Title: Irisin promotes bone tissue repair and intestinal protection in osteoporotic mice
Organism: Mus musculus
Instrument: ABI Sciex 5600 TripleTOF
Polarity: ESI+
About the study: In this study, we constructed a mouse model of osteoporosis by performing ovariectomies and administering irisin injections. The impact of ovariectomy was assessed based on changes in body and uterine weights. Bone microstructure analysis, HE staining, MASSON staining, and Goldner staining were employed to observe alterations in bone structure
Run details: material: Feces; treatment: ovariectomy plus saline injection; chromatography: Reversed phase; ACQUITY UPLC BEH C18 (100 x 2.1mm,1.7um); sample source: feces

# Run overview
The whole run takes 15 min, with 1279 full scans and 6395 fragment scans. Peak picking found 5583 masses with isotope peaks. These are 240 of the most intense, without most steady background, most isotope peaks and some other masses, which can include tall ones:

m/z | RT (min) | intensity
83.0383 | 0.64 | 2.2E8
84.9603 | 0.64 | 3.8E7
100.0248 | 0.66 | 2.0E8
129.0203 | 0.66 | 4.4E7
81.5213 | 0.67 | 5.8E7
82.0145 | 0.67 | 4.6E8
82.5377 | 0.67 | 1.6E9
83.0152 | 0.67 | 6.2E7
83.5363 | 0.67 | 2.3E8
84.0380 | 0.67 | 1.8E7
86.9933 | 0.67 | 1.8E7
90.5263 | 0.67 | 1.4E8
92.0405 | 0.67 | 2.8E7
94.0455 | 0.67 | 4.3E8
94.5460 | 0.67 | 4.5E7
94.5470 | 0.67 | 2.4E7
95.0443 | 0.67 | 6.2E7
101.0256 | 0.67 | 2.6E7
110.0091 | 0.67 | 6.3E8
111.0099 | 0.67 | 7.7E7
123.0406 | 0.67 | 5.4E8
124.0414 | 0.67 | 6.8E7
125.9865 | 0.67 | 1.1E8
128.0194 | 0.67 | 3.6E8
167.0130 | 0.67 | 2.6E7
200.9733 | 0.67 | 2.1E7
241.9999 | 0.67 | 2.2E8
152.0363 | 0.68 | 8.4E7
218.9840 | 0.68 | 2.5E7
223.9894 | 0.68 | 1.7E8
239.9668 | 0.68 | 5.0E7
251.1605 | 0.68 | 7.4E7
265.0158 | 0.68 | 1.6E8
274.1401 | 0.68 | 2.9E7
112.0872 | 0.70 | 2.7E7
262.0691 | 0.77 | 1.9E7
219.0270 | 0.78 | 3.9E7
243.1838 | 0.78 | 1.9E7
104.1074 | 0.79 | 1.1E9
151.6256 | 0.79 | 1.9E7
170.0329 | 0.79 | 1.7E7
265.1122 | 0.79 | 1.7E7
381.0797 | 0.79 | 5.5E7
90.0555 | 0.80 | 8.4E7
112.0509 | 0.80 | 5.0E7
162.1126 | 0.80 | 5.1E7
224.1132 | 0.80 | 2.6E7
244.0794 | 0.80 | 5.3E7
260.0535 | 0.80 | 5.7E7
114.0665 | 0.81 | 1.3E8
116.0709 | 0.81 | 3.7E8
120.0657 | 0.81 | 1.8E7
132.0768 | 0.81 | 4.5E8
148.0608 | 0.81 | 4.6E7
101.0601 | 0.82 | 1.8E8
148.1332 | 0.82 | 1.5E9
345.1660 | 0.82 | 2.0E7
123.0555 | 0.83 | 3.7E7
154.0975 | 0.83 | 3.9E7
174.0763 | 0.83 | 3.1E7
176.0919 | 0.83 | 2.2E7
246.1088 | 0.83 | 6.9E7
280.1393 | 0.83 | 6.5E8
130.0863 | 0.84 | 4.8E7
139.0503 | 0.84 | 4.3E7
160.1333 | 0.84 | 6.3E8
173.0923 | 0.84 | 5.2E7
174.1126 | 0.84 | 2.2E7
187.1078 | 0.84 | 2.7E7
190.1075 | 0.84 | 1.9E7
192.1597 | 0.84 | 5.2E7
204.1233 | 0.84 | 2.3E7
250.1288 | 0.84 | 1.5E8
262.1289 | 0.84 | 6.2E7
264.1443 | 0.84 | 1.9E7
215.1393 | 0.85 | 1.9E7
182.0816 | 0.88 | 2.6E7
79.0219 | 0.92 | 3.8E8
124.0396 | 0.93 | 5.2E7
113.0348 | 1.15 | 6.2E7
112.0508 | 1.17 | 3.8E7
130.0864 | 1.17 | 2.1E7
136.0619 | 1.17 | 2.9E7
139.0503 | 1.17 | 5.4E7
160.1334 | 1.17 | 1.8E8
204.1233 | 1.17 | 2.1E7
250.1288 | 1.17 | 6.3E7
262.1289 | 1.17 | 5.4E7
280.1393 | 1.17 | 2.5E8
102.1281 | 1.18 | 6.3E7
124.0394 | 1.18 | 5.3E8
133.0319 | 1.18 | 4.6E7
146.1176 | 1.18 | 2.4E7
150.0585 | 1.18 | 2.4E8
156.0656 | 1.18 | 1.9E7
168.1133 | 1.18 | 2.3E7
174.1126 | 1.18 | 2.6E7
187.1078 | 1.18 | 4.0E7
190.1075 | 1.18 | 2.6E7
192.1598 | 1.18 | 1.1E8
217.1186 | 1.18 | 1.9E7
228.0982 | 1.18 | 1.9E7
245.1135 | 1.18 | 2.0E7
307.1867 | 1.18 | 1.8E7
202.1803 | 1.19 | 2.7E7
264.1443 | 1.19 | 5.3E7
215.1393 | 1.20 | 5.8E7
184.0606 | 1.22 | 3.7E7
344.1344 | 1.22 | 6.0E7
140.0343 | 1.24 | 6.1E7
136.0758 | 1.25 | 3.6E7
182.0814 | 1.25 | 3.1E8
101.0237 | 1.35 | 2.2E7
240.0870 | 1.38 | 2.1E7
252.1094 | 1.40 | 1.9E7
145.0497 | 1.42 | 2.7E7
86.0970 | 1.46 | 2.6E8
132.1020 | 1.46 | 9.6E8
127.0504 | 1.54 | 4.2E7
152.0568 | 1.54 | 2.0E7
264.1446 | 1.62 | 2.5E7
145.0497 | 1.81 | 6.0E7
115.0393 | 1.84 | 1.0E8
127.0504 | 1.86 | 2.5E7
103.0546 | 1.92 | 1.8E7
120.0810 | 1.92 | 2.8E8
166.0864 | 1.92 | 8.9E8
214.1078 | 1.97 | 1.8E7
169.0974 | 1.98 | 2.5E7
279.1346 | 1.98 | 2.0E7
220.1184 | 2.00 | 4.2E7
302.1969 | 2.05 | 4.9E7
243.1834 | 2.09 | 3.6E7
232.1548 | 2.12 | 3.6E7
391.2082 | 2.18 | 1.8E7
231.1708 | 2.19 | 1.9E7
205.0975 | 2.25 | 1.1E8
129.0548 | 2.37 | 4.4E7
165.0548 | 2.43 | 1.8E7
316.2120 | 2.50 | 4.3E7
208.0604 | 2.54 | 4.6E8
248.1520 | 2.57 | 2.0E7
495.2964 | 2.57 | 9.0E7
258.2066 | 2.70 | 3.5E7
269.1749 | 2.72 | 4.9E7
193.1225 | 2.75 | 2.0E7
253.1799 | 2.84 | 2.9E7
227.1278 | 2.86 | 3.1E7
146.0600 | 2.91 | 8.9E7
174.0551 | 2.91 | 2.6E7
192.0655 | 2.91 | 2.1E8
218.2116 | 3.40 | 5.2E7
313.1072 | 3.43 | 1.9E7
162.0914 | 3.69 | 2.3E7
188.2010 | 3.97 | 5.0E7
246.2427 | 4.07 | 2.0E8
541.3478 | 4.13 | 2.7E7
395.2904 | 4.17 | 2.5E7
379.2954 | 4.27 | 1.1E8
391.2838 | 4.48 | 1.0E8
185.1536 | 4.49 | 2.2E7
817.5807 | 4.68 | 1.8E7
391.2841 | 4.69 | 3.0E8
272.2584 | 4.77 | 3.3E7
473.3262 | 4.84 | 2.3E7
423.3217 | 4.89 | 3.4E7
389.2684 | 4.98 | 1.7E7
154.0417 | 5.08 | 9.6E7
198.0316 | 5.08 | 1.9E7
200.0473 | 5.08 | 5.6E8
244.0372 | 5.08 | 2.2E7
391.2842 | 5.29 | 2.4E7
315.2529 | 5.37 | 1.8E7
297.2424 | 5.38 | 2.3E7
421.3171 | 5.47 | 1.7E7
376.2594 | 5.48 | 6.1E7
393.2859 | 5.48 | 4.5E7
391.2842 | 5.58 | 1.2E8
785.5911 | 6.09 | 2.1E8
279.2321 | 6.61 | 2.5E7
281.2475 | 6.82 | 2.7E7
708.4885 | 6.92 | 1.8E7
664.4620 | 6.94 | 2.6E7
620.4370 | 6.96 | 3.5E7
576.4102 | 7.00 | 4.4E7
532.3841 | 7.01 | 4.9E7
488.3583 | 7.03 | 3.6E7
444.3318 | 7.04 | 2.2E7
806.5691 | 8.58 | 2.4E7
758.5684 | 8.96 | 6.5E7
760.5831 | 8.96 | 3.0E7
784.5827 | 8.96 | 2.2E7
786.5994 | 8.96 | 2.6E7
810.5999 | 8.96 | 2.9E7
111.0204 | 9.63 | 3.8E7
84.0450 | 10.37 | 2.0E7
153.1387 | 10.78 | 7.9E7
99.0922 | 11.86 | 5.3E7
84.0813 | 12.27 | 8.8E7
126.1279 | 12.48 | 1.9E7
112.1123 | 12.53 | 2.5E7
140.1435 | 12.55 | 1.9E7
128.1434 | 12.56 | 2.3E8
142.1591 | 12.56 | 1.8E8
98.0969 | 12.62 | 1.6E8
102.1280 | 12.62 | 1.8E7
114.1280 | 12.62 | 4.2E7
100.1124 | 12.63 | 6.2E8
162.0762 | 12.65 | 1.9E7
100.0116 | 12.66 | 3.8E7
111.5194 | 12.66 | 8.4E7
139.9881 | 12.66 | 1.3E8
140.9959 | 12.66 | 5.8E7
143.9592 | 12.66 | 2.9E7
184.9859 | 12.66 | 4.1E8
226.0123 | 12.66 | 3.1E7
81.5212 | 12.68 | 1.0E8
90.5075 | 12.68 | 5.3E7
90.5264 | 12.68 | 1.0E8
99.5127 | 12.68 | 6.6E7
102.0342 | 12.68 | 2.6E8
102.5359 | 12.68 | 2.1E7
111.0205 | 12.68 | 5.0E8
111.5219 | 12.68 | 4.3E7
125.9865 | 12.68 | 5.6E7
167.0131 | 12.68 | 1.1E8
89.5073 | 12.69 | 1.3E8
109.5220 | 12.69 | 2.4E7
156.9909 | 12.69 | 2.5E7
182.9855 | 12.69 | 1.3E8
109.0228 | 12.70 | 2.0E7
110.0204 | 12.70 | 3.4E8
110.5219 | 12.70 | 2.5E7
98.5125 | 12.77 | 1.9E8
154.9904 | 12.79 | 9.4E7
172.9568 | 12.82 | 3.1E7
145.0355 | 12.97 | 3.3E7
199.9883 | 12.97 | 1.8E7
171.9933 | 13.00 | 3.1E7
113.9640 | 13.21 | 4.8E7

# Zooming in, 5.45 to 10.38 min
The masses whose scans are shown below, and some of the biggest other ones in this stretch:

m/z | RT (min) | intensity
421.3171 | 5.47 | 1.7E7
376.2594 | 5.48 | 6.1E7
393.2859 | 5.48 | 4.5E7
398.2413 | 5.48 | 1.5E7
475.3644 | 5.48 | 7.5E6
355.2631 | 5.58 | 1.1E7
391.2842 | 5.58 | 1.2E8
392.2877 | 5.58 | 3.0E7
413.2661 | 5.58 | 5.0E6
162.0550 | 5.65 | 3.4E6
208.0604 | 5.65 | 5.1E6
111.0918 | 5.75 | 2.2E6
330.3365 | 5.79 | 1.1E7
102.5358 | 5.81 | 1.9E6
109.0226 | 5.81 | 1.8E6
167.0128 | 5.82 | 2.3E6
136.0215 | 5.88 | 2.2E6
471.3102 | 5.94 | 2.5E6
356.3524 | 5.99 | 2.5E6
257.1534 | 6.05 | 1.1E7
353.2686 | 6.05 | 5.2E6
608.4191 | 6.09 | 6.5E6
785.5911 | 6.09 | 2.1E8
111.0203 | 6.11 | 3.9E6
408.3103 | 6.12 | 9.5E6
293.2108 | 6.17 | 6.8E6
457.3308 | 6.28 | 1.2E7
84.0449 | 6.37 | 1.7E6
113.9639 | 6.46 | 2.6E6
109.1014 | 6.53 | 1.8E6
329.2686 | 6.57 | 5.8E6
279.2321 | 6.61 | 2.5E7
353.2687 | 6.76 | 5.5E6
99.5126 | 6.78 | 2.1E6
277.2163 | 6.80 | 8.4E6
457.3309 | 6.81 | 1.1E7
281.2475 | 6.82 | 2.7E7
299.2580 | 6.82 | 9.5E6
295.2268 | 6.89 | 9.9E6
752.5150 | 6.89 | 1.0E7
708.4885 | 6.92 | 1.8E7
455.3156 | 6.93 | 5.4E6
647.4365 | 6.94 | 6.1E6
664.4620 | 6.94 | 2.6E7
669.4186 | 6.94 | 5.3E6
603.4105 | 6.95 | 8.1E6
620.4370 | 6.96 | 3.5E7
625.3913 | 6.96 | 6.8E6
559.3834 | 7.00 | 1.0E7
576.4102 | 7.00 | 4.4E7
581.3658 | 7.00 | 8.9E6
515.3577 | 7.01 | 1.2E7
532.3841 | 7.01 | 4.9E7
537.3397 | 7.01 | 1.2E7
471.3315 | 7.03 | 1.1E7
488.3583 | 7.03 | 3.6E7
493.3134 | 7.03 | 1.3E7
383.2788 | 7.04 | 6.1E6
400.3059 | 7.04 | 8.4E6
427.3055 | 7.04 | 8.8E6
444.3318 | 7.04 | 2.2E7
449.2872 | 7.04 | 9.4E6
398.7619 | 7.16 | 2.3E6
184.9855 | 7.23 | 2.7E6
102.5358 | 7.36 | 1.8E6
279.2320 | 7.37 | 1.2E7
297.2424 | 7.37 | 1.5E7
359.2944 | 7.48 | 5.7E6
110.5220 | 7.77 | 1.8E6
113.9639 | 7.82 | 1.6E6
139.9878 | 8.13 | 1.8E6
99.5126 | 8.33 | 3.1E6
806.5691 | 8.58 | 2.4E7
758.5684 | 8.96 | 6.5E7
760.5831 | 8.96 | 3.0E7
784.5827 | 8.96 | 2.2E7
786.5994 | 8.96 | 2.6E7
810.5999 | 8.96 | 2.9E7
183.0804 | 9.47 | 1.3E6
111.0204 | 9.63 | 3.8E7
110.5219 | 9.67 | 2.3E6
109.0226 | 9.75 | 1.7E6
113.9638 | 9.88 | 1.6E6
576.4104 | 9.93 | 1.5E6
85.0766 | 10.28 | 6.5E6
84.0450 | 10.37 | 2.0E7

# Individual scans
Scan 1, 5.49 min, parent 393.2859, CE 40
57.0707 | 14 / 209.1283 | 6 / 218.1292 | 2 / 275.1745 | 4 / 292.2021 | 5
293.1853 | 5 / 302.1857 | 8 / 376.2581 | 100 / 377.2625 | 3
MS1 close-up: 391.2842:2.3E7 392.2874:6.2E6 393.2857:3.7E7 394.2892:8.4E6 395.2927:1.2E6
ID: Composition C21H37N4O3+; not identified further. Another ion of the same compound would help confirm this.

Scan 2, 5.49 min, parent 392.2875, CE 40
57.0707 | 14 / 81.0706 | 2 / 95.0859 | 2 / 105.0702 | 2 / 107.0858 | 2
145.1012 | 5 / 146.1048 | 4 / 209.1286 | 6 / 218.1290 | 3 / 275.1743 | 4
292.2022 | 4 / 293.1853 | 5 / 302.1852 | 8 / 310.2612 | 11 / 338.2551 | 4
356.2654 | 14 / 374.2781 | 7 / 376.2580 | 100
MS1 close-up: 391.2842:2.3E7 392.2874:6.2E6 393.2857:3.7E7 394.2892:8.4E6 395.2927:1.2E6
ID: Composition C24H39O4+; not identified further. What was isolated is the M+1 isotope of that ion.

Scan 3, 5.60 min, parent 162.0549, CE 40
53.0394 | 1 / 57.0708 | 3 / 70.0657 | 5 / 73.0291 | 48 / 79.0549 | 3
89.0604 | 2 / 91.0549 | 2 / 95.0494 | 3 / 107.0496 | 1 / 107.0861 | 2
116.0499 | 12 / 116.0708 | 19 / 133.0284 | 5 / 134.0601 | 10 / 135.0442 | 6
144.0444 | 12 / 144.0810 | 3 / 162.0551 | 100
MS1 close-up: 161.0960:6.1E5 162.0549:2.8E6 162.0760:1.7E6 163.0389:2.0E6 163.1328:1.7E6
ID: Ion C9H8NO2+, likely [M+H]+ of C9H7NO2; structure open.
Fragment ions:
  162.0551 C9H8NO2+ precursor
  144.0444 C9H6NO+ loss of H2O
  135.0442 C8H7O2+ loss of HCN
  134.0601 C8H8NO+ loss of CO
  133.0284 C8H5O2+ loss of CH3N
  116.0499 C8H6N+ loss of CH2O2
  95.0494 C6H7O+ loss of C3HNO
  79.0549 C6H7+ loss of C3HNO2
  73.0291 C3H5O2+ loss of C6H3N

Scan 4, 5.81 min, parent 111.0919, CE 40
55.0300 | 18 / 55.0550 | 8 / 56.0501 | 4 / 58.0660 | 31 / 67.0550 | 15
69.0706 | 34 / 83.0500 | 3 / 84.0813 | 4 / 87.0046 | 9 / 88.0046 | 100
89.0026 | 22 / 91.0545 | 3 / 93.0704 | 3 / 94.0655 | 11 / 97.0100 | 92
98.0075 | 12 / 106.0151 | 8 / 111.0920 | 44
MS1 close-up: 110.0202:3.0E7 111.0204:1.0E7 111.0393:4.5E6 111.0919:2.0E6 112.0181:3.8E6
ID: Best ion formula, uncertain: C6H11N2+. Much of the strong signal is not assigned to this ion. The spectrum may be mixed.

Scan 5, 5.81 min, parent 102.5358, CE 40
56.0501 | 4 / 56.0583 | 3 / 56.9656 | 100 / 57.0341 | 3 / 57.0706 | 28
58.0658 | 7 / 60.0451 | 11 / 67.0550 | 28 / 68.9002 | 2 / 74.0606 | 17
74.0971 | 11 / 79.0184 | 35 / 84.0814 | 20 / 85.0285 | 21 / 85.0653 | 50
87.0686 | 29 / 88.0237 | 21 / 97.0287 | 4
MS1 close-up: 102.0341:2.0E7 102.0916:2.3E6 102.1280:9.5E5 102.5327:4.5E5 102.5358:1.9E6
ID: Formula: undetermined. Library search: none. The spectrum may be mixed.

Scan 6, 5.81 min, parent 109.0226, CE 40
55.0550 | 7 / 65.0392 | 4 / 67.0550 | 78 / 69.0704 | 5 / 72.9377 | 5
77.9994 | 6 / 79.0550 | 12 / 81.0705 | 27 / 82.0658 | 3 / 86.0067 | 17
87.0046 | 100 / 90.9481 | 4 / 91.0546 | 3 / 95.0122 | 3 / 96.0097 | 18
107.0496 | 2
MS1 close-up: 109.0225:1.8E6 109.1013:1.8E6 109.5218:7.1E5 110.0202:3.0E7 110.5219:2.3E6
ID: Formula: undetermined. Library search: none. The spectrum may be mixed.

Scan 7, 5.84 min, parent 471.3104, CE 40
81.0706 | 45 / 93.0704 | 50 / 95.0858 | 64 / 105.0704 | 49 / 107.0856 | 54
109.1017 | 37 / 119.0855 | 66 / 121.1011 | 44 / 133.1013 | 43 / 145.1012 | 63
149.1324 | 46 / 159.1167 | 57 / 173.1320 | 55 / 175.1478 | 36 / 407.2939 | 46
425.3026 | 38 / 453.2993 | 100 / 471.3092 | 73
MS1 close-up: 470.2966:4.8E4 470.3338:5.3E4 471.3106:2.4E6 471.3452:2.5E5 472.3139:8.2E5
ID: Fragments with one fitting formula: 149.1324 C11H17+, 145.1012 C11H13+, 133.1013 C10H13+, 121.1011 C9H13+, 119.0855 C9H11+, 109.1017 C8H13+, 107.0856 C8H11+, 105.0704 C8H9+, 95.0858 C7H11+, 93.0704 C7H9+, 81.0706 C6H9+. Formula: undetermined. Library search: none.

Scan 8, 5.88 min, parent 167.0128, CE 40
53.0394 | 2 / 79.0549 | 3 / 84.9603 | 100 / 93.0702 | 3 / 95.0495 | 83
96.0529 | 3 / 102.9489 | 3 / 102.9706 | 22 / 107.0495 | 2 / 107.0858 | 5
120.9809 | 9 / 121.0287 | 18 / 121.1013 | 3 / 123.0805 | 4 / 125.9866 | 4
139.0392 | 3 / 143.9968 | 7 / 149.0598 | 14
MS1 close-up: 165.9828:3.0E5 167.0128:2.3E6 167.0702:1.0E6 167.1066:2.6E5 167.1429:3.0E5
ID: Reads as inorganic or metal-containing ion.

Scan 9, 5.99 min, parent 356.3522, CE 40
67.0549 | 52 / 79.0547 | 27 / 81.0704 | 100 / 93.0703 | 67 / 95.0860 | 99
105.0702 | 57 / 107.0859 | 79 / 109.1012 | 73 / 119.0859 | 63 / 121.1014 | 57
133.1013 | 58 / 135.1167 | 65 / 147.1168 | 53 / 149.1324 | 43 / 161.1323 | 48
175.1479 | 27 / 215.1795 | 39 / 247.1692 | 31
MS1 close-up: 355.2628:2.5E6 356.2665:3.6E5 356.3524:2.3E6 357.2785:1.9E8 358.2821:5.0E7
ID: Best ion formula, uncertain: C22H46NO2+.
Fragment ions:
  175.1479 C13H19+
  161.1323 C12H17+
  149.1324 C11H17+
  147.1168 C11H15+
  135.1167 C10H15+
  133.1013 C10H13+
  121.1014 C9H13+
  119.0859 C9H11+
  109.1012 C8H13+
  107.0859 C8H11+
  105.0702 C8H9+
  95.0860 C7H11+
  93.0703 C7H9+
  81.0704 C6H9+
  79.0547 C6H7+
  67.0549 C5H7+

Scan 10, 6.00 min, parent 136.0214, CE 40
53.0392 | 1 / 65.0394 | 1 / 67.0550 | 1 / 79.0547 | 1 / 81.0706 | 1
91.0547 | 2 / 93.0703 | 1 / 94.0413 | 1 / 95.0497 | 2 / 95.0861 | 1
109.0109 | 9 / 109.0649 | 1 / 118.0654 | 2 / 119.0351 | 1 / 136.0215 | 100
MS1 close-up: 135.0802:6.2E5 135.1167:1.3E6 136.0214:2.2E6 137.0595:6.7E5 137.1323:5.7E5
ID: Composition C7H6NS+; not identified further.

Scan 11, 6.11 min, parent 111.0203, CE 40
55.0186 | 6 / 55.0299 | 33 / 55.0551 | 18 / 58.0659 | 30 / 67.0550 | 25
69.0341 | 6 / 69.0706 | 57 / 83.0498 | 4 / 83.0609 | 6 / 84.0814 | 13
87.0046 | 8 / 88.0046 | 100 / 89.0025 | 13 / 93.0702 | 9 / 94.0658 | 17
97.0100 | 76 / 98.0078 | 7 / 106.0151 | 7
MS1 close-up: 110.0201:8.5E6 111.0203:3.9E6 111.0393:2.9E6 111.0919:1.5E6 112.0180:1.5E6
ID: Fragments with one fitting formula: 55.0299 C2H3N2+, 55.0186 C3H3O+. Formula: undetermined. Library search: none. The spectrum may be mixed.

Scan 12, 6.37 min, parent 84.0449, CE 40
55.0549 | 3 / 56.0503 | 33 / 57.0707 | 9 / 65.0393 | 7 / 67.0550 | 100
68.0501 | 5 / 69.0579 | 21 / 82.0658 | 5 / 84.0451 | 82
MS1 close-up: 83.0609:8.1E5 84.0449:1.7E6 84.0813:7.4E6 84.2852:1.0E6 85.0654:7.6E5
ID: Neutral losses: CO to 56.0503. Fragments with one fitting formula: 56.0503 C3H6N+. Formula: undetermined. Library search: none. The spectrum may be mixed.

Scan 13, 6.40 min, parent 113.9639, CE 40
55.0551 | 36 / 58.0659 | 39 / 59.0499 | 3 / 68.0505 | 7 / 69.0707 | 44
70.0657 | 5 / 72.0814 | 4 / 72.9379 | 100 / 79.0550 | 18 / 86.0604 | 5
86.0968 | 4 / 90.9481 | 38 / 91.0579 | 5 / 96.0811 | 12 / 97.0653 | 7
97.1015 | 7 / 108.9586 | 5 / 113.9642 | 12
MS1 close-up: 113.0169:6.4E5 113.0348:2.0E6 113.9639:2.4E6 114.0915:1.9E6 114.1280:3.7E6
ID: Formula: undetermined. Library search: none. The spectrum may be mixed.

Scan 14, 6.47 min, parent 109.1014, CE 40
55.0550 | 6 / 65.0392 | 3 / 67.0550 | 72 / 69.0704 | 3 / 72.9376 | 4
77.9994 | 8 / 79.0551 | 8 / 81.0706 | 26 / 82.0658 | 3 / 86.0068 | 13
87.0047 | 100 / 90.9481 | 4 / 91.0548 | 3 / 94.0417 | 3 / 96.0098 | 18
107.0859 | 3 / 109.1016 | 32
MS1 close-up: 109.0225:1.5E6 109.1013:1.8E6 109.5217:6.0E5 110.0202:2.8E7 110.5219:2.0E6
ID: Composition C8H13+; not identified further. The spectrum may be mixed.

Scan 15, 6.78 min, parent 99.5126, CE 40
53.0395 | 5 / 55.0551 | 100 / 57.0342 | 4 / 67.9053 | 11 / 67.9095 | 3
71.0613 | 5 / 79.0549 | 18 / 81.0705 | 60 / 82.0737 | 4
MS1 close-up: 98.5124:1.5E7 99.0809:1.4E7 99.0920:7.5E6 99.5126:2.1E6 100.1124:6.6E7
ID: Formula: undetermined. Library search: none. The spectrum may be mixed.

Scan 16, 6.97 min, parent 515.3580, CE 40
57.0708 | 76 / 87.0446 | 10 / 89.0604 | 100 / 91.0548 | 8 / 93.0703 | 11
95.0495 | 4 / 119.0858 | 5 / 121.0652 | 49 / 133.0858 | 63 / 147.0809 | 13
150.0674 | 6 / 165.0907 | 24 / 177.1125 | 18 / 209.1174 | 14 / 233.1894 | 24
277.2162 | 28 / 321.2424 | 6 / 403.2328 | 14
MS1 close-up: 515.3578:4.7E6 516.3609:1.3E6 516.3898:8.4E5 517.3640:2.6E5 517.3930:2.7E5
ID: [M+H]+ of C28H50O8, probably CC(C)(C)CC(C)(C)c1ccc(OCCOCCOCCOCCOCCOCCOCCO)cc1. Class: Benzene and substituted derivatives.
Ranked candidates for C28H50O8 [M+H]+:
  CC(C)(C)CC(C)(C)c1ccc(OCCOCCOCCOCCOCCOCCOCCO)cc1: 0.72
  something else: 0.28
Fragment ions:
  403.2328 C20H35O8+
  321.2424 C20H33O3+
  277.2162 C18H29O2+
  209.1174 C12H17O3+
  165.0907 C10H13O2+
  147.0809 C10H11O+
  121.0652 C8H9O+
  119.0858 C9H11+
  95.0495 C6H7O+
  93.0703 C7H9+
  91.0548 C7H7+
  87.0446 C4H7O2+
  57.0708 C4H9+

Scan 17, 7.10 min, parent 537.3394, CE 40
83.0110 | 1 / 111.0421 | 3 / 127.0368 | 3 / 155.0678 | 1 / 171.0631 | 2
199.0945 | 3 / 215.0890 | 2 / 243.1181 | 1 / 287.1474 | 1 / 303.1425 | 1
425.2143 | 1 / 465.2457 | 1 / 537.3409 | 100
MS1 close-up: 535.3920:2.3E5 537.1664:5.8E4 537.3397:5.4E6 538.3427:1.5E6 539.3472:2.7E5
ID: Appears at about the same time as scan 16, and together they fit one molecule, C28H50O8, as [M+H]+ there and [M+Na]+ here. Tentatively CC(C)(C)CC(C)(C)c1ccc(OCCOCCOCCOCCOCCOCCOCCO)cc1 (C28H50O8, [M+Na]+). Class: Benzene and substituted derivatives.
Ranked candidates for C28H50O8 [M+Na]+:
  CC(C)(C)CC(C)(C)c1ccc(OCCOCCOCCOCCOCCOCCOCCO)cc1: 0.64
  something else: 0.36
Fragment ions:
  537.3409 C28H50NaO8+ precursor
  465.2457 C23H38NaO8+ loss of C5H12
  425.2143 C20H34NaO8+
  303.1425 C12H24NaO7+
  287.1474 C12H24NaO6+
  243.1181 C19H15+
  215.0890 C8H16NaO5+
  199.0945 C8H16NaO4+
  171.0631 C6H12NaO4+
  155.0678 C6H12NaO3+
  127.0368 C4H8NaO3+
  111.0421 C4H8NaO2+
  83.0110 C2H4NaO2+

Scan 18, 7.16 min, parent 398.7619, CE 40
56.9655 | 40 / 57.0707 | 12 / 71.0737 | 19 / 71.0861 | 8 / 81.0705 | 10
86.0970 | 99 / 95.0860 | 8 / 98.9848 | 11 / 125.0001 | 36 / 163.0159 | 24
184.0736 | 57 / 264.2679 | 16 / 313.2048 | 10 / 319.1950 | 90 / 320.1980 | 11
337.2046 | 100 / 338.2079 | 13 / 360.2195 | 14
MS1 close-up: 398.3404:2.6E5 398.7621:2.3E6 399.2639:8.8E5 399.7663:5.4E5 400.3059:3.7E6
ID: Fragments with one fitting formula: 95.0860 C7H11+, 86.0970 C5H12N+, 81.0705 C6H9+, 71.0861 C5H11+, 57.0707 C4H9+. Formula: undetermined. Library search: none.

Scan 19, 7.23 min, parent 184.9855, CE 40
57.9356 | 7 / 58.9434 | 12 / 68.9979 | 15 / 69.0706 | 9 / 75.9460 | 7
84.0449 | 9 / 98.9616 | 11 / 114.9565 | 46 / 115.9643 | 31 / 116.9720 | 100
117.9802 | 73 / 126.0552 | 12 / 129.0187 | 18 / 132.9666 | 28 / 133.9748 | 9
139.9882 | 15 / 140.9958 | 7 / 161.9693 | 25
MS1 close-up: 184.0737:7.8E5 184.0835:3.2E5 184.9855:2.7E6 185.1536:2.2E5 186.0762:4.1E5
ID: Reads as inorganic or metal-containing ion.

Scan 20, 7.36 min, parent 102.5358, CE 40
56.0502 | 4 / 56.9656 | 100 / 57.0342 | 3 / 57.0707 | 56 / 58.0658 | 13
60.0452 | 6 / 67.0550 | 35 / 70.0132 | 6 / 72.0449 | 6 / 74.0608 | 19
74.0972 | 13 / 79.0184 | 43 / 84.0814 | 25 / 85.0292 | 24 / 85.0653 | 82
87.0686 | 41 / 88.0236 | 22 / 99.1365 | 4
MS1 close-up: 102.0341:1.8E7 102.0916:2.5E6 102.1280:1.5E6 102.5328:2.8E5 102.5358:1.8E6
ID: Formula: undetermined. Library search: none. The spectrum may be mixed.

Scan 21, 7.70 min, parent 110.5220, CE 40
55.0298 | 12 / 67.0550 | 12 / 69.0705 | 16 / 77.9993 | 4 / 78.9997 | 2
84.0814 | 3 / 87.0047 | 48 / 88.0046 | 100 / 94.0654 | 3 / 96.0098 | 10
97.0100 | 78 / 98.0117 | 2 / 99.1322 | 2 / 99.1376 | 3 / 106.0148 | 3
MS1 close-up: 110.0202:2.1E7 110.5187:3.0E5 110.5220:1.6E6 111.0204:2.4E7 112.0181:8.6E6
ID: Formula: undetermined. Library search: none. The spectrum may be mixed.

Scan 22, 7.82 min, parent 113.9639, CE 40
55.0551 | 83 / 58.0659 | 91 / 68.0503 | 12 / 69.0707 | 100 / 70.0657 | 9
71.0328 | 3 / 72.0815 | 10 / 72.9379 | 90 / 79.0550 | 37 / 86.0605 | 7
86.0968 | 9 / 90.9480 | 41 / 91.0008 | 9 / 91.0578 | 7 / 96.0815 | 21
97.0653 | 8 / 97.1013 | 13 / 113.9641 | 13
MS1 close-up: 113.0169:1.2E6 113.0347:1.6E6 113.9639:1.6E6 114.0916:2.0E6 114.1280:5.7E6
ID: Formula: undetermined. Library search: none. The spectrum may be mixed.

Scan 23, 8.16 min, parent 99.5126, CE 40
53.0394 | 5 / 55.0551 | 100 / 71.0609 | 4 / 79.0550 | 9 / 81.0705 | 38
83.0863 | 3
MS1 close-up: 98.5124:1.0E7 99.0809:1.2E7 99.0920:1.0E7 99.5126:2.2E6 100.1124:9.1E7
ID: Formula: undetermined. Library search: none. The spectrum may be mixed.

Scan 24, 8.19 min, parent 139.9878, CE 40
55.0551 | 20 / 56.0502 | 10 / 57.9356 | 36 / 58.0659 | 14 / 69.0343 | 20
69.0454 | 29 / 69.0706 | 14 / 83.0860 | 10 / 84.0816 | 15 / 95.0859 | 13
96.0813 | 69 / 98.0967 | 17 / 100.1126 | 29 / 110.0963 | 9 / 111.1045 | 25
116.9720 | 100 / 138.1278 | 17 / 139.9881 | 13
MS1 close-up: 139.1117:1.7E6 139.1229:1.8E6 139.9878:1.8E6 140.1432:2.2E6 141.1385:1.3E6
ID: Formula: undetermined. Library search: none. The spectrum may be mixed.

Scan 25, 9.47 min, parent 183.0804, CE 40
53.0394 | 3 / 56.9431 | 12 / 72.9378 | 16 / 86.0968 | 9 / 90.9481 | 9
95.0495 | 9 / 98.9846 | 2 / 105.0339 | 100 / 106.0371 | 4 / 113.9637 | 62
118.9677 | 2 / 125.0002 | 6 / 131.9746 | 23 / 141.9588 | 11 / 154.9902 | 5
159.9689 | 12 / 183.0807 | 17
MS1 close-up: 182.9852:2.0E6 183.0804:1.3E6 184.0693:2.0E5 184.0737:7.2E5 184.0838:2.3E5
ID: Best structure, with high confidence: Benzophenone, O=C(c1ccccc1)c1ccccc1 (C13H10O, [M+H]+). Much of the strong signal is not assigned to this ion. The spectrum may be mixed.

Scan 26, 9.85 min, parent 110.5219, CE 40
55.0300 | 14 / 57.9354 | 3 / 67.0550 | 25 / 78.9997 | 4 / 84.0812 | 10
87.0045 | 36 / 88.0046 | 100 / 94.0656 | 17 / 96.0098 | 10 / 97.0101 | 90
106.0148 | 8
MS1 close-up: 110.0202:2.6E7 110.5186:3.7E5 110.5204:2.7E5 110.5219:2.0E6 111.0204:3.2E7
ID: Formula: undetermined. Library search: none. The spectrum may be mixed.

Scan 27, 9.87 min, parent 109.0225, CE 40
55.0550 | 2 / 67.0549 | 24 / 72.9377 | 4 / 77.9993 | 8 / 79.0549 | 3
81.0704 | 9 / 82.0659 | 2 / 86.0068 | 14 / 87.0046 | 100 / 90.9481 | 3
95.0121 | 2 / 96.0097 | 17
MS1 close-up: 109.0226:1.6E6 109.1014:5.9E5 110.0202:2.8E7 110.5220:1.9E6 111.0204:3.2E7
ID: Formula: undetermined. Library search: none. The spectrum may be mixed.

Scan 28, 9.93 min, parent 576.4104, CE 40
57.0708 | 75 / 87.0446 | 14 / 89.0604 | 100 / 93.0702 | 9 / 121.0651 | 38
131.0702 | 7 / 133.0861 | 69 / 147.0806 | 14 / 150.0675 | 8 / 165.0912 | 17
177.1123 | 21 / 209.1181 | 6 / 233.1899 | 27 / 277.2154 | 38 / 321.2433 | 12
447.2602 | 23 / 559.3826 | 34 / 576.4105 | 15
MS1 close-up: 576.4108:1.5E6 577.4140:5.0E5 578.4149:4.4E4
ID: Tentatively Anapoe-X-114, CC(C)(C)CC(C)(C)c1ccc(OCCOCCOCCOCCOCCOCCOCCOCCO)cc1 or a related isomer (C30H54O9, [M+NH4]+).
Ranked candidates for C30H54O9 [M+NH4]+:
  Anapoe-X-114, CC(C)(C)CC(C)(C)c1ccc(OCCOCCOCCOCCOCCOCCOCCOCCO)cc1: 0.33
  CCCCCCCCc1ccc(OCCOCCOCCOCCOCCOCCOCCOCCO)cc1: 0.11
  something else: 0.56
Fragment ions:
  576.4105 C30H58NO9+ precursor
  447.2602 C22H39O9+
  233.1899 C16H25O+
  209.1181 C12H17O3+
  177.1123 C8H17O4+
  165.0912 C10H13O2+
  147.0806 C10H11O+
  133.0861 C6H13O3+
  131.0702 C6H11O3+
  121.0651 C8H9O+
  93.0702 C7H9+
  89.0604 C4H9O2+
  87.0446 C4H7O2+
  57.0708 C4H9+

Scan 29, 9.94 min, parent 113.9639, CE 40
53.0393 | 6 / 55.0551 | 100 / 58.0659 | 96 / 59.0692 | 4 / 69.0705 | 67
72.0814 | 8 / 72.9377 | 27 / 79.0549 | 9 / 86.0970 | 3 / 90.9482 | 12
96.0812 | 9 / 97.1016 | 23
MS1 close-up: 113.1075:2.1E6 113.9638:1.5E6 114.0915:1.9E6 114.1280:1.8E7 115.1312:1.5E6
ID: Formula: undetermined. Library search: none. The spectrum may be mixed.

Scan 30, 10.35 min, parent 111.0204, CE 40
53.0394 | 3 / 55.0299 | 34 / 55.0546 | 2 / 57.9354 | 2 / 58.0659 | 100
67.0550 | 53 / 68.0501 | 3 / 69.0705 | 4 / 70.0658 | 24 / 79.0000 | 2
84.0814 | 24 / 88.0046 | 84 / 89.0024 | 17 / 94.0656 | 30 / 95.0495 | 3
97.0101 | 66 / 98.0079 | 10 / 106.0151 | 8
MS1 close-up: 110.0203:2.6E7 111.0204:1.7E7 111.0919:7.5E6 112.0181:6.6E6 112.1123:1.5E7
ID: Fragments with one fitting formula: 55.0299 C2H3N2+. Formula: undetermined. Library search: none.

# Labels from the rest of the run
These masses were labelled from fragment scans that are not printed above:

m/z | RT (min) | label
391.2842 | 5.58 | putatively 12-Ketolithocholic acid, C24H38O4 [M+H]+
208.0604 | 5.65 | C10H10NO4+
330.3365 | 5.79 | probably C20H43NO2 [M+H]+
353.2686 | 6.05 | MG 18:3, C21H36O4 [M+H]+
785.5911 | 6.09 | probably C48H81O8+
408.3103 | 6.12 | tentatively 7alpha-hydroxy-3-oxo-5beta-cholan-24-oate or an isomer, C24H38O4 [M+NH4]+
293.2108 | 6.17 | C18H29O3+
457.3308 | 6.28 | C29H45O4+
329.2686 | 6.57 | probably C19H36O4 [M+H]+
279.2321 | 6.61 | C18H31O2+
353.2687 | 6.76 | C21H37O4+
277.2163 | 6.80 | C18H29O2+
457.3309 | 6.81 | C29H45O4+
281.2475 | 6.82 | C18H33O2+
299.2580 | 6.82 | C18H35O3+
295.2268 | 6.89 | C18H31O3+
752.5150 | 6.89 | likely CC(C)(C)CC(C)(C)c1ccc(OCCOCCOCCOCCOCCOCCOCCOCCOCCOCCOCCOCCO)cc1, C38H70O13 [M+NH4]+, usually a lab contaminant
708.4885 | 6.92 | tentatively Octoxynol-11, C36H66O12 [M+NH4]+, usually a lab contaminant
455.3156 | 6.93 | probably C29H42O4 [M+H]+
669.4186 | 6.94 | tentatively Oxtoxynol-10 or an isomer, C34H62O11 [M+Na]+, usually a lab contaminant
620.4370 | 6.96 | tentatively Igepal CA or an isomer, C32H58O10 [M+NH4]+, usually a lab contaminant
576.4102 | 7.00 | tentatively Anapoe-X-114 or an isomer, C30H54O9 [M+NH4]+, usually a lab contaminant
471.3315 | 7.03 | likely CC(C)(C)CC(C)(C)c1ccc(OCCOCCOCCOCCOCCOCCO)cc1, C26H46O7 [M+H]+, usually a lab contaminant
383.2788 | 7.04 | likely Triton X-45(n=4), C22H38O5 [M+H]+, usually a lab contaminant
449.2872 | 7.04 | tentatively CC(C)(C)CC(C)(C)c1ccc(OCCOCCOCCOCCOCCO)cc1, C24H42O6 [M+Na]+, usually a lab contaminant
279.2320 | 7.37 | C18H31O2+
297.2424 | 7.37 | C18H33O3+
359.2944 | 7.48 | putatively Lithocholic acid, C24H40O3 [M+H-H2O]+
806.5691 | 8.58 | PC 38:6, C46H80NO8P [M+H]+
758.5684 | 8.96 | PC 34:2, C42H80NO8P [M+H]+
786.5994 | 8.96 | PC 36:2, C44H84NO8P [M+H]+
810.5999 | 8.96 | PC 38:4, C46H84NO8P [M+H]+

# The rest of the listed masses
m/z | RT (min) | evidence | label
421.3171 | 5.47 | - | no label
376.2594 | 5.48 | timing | probably [M+H]+ of the molecule that gives 393.2859 (C21H33N3O3)
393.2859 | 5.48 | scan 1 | probably C21H37N4O3+, which with 376.2594 and 398.2413 fits [M+NH4]+ of C21H33N3O3
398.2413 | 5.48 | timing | probably [M+Na]+ of the molecule that gives 393.2859 (C21H33N3O3)
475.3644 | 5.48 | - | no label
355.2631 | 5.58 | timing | probably [M+H-2H2O]+ of the molecule that gives 391.2842 (putatively 12-Ketolithocholic acid)
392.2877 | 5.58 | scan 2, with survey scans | probably an isotope peak of 391.2842
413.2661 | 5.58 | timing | probably [M+Na]+ of the molecule that gives 391.2842 (putatively 12-Ketolithocholic acid)
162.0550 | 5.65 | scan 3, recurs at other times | probably C9H7NO2 [M+H]+ (perhaps background, or a peak's tail)
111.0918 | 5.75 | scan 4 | tentatively C6H11N2+ (the spectrum may be mixed)
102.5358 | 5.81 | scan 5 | no label
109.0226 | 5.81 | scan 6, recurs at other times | no label (perhaps background, or a peak's tail)
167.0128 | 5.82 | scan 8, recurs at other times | probably an inorganic or metal-containing ion (perhaps background, or a peak's tail)
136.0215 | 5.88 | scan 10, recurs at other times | probably C7H6NS+ (perhaps background, or a peak's tail)
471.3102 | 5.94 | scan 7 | no label
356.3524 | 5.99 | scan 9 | tentatively C22H46NO2+
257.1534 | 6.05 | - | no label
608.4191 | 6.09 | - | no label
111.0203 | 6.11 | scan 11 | no label
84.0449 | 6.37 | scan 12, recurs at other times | no label (perhaps background, or a peak's tail)
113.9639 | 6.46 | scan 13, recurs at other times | no label (perhaps background, or a peak's tail)
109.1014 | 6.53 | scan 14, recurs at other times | probably C8H13+ (the spectrum may be mixed) (perhaps background, or a peak's tail)
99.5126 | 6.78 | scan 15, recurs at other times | no label (perhaps background, or a peak's tail)
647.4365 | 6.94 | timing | probably [M+H]+ of the molecule that gives 669.4186 (tentatively Oxtoxynol-10 or an isomer), usually a lab contaminant
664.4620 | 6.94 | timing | probably [M+NH4]+ of the molecule that gives 669.4186 (tentatively Oxtoxynol-10 or an isomer), usually a lab contaminant
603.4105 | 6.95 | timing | probably [M+H]+ of the molecule that gives 620.4370 (tentatively Igepal CA or an isomer), usually a lab contaminant
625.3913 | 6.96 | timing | probably [M+Na]+ of the molecule that gives 620.4370 (tentatively Igepal CA or an isomer), usually a lab contaminant
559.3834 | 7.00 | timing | probably [M+H]+ of the molecule that gives 576.4102 (tentatively Anapoe-X-114 or an isomer), usually a lab contaminant
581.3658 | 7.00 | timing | probably [M+Na]+ of the molecule that gives 576.4102 (tentatively Anapoe-X-114 or an isomer), usually a lab contaminant
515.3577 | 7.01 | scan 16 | likely CC(C)(C)CC(C)(C)c1ccc(OCCOCCOCCOCCOCCOCCOCCO)cc1, C28H50O8 [M+H]+, usually a lab contaminant
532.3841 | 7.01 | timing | probably [M+NH4]+ of the molecule that gives 515.3577 (C28H50O8), usually a lab contaminant
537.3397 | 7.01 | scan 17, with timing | probably [M+Na]+ of the molecule that gives 515.3577 (C28H50O8), usually a lab contaminant
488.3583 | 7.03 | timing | probably [M+NH4]+ of the molecule that gives 471.3315 (C26H46O7), usually a lab contaminant
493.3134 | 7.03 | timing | probably [M+Na]+ of the molecule that gives 471.3315 (C26H46O7), usually a lab contaminant
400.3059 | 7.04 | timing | probably [M+NH4]+ of the molecule that gives 383.2788 (likely Triton X-45(n=4)), usually a lab contaminant
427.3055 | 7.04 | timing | probably [M+H]+ of the molecule that gives 449.2872 (tentatively CC(C)(C)CC(C)(C)c1ccc(OCCOCCOCCOCCOCCO)cc1), usually a lab contaminant
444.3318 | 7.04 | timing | probably [M+NH4]+ of the molecule that gives 449.2872 (tentatively CC(C)(C)CC(C)(C)c1ccc(OCCOCCOCCOCCOCCO)cc1), usually a lab contaminant
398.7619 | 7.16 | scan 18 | no label
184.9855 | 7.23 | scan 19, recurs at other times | probably an inorganic or metal-containing ion (perhaps background, or a peak's tail)
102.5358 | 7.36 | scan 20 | no label
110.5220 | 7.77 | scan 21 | no label
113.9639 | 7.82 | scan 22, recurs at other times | no label (perhaps background, or a peak's tail)
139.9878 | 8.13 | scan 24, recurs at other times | no label (perhaps background, or a peak's tail)
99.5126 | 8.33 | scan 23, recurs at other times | no label (perhaps background, or a peak's tail)
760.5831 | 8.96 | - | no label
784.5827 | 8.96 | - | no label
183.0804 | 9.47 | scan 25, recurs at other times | likely Benzophenone, C13H10O [M+H]+ (the spectrum may be mixed), usually a lab contaminant (perhaps background, or a peak's tail)
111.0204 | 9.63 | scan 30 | no label
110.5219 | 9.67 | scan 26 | no label
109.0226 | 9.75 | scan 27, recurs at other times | no label (perhaps background, or a peak's tail)
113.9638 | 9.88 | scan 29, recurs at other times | no label (perhaps background, or a peak's tail)
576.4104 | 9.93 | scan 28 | tentatively Anapoe-X-114 or an isomer, C30H54O9 [M+NH4]+, usually a lab contaminant
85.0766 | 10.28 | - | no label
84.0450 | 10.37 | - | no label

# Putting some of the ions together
- At 5.48 min, 3 masses probably come from one molecule, C21H33N3O3: 393.2859 [M+NH4]+, 376.2594 [M+H]+ and 398.2413 [M+Na]+.
- At 5.58 min, 3 masses probably come from one molecule, putatively 12-Ketolithocholic acid (C24H38O4): 391.2842 [M+H]+, 413.2661 [M+Na]+ and 355.2631 [M+H-2H2O]+.
- At 6.94 min, 3 masses probably come from one molecule, tentatively Oxtoxynol-10 or an isomer (C34H62O11), usually a lab contaminant: 669.4186 [M+Na]+, 647.4365 [M+H]+ and 664.4620 [M+NH4]+.
- At 6.96 min, 3 masses probably come from one molecule, tentatively Igepal CA or an isomer (C32H58O10), usually a lab contaminant: 620.4370 [M+NH4]+, 603.4105 [M+H]+ and 625.3913 [M+Na]+.
- At 7.00 min, 3 masses probably come from one molecule, tentatively Anapoe-X-114 or an isomer (C30H54O9), usually a lab contaminant: 576.4102 [M+NH4]+, 559.3834 [M+H]+ and 581.3658 [M+Na]+.
- At 7.01 min, 3 masses probably come from one molecule, likely CC(C)(C)CC(C)(C)c1ccc(OCCOCCOCCOCCOCCOCCOCCO)cc1 (C28H50O8), usually a lab contaminant: 515.3577 [M+H]+, 537.3397 [M+Na]+ and 532.3841 [M+NH4]+.
- At 7.03 min, 3 masses probably come from one molecule, likely CC(C)(C)CC(C)(C)c1ccc(OCCOCCOCCOCCOCCOCCO)cc1 (C26H46O7), usually a lab contaminant: 471.3315 [M+H]+, 493.3134 [M+Na]+ and 488.3583 [M+NH4]+.
- At 7.04 min, 2 masses probably come from one molecule, likely Triton X-45(n=4) (C22H38O5), usually a lab contaminant: 383.2788 [M+H]+ and 400.3059 [M+NH4]+.
- At 7.04 min, 3 masses probably come from one molecule, tentatively CC(C)(C)CC(C)(C)c1ccc(OCCOCCOCCOCCOCCO)cc1 (C24H42O6), usually a lab contaminant: 449.2872 [M+Na]+, 427.3055 [M+H]+ and 444.3318 [M+NH4]+.